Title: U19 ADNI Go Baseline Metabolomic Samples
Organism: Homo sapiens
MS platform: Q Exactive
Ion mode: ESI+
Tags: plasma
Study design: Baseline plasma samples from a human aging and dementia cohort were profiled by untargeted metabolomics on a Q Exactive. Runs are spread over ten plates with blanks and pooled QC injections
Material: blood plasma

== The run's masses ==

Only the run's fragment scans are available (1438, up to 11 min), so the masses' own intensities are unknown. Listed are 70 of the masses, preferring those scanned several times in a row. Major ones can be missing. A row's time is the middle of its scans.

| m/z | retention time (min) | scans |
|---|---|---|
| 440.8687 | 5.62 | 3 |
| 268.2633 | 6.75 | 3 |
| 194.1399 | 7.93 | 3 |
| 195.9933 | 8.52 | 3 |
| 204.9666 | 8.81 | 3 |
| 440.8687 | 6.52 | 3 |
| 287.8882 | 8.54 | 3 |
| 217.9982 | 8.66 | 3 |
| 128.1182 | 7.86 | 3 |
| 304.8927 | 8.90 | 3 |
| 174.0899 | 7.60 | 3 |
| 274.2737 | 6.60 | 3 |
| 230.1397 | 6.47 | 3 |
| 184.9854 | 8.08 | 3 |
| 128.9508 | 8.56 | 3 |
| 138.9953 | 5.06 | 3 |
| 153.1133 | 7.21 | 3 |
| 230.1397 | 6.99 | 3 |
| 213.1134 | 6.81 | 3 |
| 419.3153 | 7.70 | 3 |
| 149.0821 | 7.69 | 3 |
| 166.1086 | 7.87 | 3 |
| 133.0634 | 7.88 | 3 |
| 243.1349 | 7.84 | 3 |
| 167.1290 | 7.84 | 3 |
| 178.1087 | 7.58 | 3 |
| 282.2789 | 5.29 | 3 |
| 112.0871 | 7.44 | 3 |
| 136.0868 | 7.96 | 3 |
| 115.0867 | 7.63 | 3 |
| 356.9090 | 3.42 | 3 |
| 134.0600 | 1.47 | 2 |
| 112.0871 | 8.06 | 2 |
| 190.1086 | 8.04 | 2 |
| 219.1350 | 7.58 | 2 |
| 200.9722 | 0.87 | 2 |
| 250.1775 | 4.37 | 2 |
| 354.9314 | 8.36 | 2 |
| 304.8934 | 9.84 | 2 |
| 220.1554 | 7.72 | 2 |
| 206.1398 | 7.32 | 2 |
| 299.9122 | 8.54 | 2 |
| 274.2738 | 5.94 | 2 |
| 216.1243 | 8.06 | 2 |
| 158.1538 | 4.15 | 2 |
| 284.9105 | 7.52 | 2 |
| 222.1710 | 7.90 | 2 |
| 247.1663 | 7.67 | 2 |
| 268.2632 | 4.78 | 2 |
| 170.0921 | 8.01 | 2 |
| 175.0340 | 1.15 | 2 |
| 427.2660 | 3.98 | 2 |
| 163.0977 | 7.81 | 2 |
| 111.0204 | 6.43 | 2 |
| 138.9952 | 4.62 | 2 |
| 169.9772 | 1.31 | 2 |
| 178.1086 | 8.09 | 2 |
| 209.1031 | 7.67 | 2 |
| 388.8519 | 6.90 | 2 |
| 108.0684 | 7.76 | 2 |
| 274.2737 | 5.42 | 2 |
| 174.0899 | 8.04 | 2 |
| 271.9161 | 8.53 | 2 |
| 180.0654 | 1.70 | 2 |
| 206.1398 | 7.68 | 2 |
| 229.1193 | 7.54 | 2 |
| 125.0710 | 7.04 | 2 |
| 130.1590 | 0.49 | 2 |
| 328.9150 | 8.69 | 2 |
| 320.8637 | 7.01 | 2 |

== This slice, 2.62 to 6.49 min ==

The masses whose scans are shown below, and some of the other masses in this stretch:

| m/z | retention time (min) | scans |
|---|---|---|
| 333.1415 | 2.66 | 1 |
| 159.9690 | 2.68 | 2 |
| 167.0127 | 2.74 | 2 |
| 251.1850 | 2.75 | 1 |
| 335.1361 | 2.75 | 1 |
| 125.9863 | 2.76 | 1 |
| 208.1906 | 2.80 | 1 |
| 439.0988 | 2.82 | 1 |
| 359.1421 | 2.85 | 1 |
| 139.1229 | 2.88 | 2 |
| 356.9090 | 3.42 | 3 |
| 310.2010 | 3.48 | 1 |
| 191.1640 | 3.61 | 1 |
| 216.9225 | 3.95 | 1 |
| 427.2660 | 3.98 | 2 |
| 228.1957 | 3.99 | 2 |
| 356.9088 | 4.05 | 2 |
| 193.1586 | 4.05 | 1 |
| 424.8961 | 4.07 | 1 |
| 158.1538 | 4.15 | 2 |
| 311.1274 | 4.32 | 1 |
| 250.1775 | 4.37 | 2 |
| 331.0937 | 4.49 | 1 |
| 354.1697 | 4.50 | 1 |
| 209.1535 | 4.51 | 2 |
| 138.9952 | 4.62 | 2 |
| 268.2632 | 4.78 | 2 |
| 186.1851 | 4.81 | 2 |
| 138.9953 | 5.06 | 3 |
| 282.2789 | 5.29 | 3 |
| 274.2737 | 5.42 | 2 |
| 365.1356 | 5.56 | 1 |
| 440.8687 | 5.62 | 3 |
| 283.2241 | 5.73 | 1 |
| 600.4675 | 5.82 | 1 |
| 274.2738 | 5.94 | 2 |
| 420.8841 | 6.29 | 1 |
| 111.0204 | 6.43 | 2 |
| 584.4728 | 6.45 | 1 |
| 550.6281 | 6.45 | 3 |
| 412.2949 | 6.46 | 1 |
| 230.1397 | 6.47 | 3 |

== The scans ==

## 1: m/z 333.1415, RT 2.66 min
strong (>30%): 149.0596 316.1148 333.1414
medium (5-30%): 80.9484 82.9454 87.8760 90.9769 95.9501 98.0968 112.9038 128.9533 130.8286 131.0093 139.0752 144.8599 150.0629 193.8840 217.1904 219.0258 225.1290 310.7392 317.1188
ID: Assigned ions: 219.0258 C9H6F3O3+, 149.0596 C9H9O2+, 98.0968 C6H12N+. Best ion formula, uncertain: C15H20F3N2O3+.

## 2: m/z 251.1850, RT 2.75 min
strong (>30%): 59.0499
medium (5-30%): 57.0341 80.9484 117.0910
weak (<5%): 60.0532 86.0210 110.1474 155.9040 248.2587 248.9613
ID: Assigned product ions: 117.0910 C6H13O2+, 59.0499 C3H7O+, 57.0341 C3H5O+. Tentatively Tetrapropylene glycol, CC(O)COC(C)COC(C)COC(C)CO (C12H26O5, [M+H]+). Class: Organooxygen compounds.
Chance of each structure for C12H26O5 [M+H]+: Tetrapropylene glycol, CC(O)COC(C)COC(C)COC(C)CO: 0.51 | CC(O)COC(C)COCC(C)OCC(C)O: 0.05 | 1-[2-[2-(2-hydroxypropoxy)propoxy]propoxy]propan-2-ol, CC(O)COCC(C)OCC(C)OCC(C)O: 0.05 | CC(O)COCC(C)OC(C)COCC(C)O: 0.05 | something else: 0.34

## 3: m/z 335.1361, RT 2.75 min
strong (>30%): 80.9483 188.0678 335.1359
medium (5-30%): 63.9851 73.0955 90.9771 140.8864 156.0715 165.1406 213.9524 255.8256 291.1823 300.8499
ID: Ion formula C18H20N2NaO3+; adduct and structure open. This scan alone may not settle the call.

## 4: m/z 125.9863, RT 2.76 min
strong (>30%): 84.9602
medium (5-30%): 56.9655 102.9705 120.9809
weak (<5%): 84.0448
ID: Likely calcium adduct ion: CaC3H4NO2+.

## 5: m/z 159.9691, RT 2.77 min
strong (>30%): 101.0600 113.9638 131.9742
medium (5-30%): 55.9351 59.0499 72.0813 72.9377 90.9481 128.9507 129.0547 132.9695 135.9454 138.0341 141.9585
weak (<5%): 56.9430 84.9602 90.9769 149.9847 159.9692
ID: Likely inorganic or metal-containing ion.

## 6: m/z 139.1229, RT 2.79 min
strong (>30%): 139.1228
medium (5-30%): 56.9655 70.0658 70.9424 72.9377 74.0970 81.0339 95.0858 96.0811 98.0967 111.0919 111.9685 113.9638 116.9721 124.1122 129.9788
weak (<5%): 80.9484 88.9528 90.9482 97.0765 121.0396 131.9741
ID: Best ion formula, uncertain: C8H15N2+. The call may need more than this one scan.

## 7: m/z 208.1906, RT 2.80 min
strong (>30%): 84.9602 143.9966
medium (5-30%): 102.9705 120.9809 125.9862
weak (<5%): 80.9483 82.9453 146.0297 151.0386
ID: Best ion formula, uncertain: C10H26NO3+. Another ion of the same compound would help confirm this. Some main peaks are unassigned, so the spectrum may be mixed.

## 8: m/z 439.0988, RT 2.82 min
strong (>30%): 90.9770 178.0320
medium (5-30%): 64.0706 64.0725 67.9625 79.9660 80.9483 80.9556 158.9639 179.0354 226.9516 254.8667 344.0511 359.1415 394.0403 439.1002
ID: Likely formula C19H22N2O6S2 ([M+H]+, ion C19H23N2O6S2+).

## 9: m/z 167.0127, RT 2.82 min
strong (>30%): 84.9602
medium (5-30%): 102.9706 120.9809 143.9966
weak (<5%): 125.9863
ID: Likely inorganic or metal-containing ion.

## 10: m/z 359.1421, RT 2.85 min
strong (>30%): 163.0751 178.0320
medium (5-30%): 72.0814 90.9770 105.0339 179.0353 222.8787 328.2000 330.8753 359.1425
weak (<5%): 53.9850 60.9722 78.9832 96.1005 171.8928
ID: Assigned ions: 178.0320 C9H8NOS+, 163.0751 C10H11O2+, 72.0814 C4H10N+. Likely formula C19H22N2O3S ([M+H]+, ion C19H23N2O3S+).
Chance of each structure for C19H22N2O3S [M+H]+: Dimethoxanate, CN(C)CCOCCOC(=O)N1c2ccccc2Sc2ccccc21: 0.13 | Deacetyl-O-demethyldiltiazem, CN(C)CCN1C(=O)C(O)C(c2ccc(O)cc2)Sc2ccccc21: 0.05 | CNCCN1C(=O)C(O)C(c2ccc(OC)cc2)Sc2ccccc21: 0.04 | something else: 0.78

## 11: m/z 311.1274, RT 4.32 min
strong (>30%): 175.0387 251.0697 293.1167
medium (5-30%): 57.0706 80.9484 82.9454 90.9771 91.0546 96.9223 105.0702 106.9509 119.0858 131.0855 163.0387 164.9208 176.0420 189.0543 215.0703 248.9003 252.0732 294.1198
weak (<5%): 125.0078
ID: Peaks explained: 293.1167 C19H17O3+, 251.0697 C16H11O3+, 189.0543 C11H9O3+, 175.0387 C10H7O3+, 163.0387 C9H7O3+, 105.0702 C8H9+. Tentatively S,R-Warfarin alcohol, CC(O)CC(c1ccccc1)c1c(O)c2ccccc2oc1=O (C19H18O4, [M+H]+). Class: Coumarins and derivatives.
Chance of each structure for C19H18O4 [M+H]+: S,R-Warfarin alcohol, CC(O)CC(c1ccccc1)c1c(O)c2ccccc2oc1=O: 0.70 | something else: 0.30

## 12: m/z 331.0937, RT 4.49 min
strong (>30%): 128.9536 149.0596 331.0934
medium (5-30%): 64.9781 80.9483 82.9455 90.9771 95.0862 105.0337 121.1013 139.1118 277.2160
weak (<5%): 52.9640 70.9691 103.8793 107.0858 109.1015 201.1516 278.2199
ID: Ion formula C19H16NaO4+; adduct and structure open. Another ion of the same compound would help confirm this.

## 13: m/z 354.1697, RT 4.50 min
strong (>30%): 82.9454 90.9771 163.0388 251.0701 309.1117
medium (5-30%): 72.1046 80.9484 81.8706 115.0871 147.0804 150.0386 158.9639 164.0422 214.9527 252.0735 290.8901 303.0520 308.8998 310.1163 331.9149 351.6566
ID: Ranked ion formulas (unconfirmed): C21H24NO4+ 0.59. The first would be C21H23NO4 as [M+H]+. If C21H24NO4+: assigned product ions: 309.1117 C19H17O4+, 251.0701 C16H11O3+, 163.0388 C9H7O3+, 147.0804 C10H11O+. Neutral losses: C2H7N to 309.1117.

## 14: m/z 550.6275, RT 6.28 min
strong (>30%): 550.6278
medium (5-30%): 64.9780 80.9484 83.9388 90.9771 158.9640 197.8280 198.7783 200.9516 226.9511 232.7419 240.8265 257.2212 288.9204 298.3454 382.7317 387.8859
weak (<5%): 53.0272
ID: Likely inorganic or metal-containing ion.

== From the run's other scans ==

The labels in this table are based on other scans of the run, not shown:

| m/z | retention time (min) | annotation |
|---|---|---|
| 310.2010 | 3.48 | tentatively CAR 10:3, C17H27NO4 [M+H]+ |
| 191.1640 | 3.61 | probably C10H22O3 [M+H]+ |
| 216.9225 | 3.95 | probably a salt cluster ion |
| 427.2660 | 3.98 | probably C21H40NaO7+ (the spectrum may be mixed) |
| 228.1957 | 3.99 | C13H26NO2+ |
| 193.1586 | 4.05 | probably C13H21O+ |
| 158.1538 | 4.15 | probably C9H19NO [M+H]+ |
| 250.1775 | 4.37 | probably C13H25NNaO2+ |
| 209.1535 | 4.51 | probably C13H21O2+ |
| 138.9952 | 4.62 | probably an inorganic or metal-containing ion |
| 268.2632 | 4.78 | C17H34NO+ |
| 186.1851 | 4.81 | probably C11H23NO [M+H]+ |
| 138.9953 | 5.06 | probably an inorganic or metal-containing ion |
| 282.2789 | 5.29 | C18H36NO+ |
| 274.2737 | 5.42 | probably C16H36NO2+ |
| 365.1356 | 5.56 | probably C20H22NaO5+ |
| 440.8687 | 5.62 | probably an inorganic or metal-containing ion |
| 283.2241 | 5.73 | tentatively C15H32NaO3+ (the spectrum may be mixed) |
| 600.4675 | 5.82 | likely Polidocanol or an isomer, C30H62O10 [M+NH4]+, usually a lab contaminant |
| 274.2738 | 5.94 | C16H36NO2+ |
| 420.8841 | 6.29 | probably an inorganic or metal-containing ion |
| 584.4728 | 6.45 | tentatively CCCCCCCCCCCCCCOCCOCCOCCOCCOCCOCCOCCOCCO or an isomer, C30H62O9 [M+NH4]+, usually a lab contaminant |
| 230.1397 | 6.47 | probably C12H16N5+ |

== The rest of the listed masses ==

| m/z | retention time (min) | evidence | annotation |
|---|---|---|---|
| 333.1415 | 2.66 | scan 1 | tentatively C15H20F3N2O3+ |
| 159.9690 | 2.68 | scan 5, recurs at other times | probably an inorganic or metal-containing ion (perhaps background, or a peak's tail) |
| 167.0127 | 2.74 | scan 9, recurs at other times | probably an inorganic or metal-containing ion (perhaps background, or a peak's tail) |
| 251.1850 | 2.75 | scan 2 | tentatively Tetrapropylene glycol, C12H26O5 [M+H]+, usually a lab contaminant |
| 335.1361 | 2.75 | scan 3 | probably C18H20N2NaO3+ |
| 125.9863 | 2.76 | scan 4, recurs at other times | probably a calcium adduct ion (perhaps background, or a peak's tail) |
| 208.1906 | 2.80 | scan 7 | tentatively C10H26NO3+ (the spectrum may be mixed) |
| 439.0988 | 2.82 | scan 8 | probably C19H22N2O6S2 [M+H]+ |
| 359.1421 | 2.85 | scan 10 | probably C19H22N2O3S [M+H]+ |
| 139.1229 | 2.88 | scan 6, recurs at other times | tentatively C8H15N2+ (perhaps background, or a peak's tail) |
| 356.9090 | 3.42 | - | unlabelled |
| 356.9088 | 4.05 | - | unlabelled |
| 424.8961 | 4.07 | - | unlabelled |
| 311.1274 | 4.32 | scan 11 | tentatively S,R-Warfarin alcohol, C19H18O4 [M+H]+ |
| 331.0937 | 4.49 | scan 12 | probably C19H16NaO4+ |
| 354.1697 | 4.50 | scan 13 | unlabelled |
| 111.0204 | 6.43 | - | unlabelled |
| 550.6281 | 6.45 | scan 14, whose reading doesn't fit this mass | unlabelled |
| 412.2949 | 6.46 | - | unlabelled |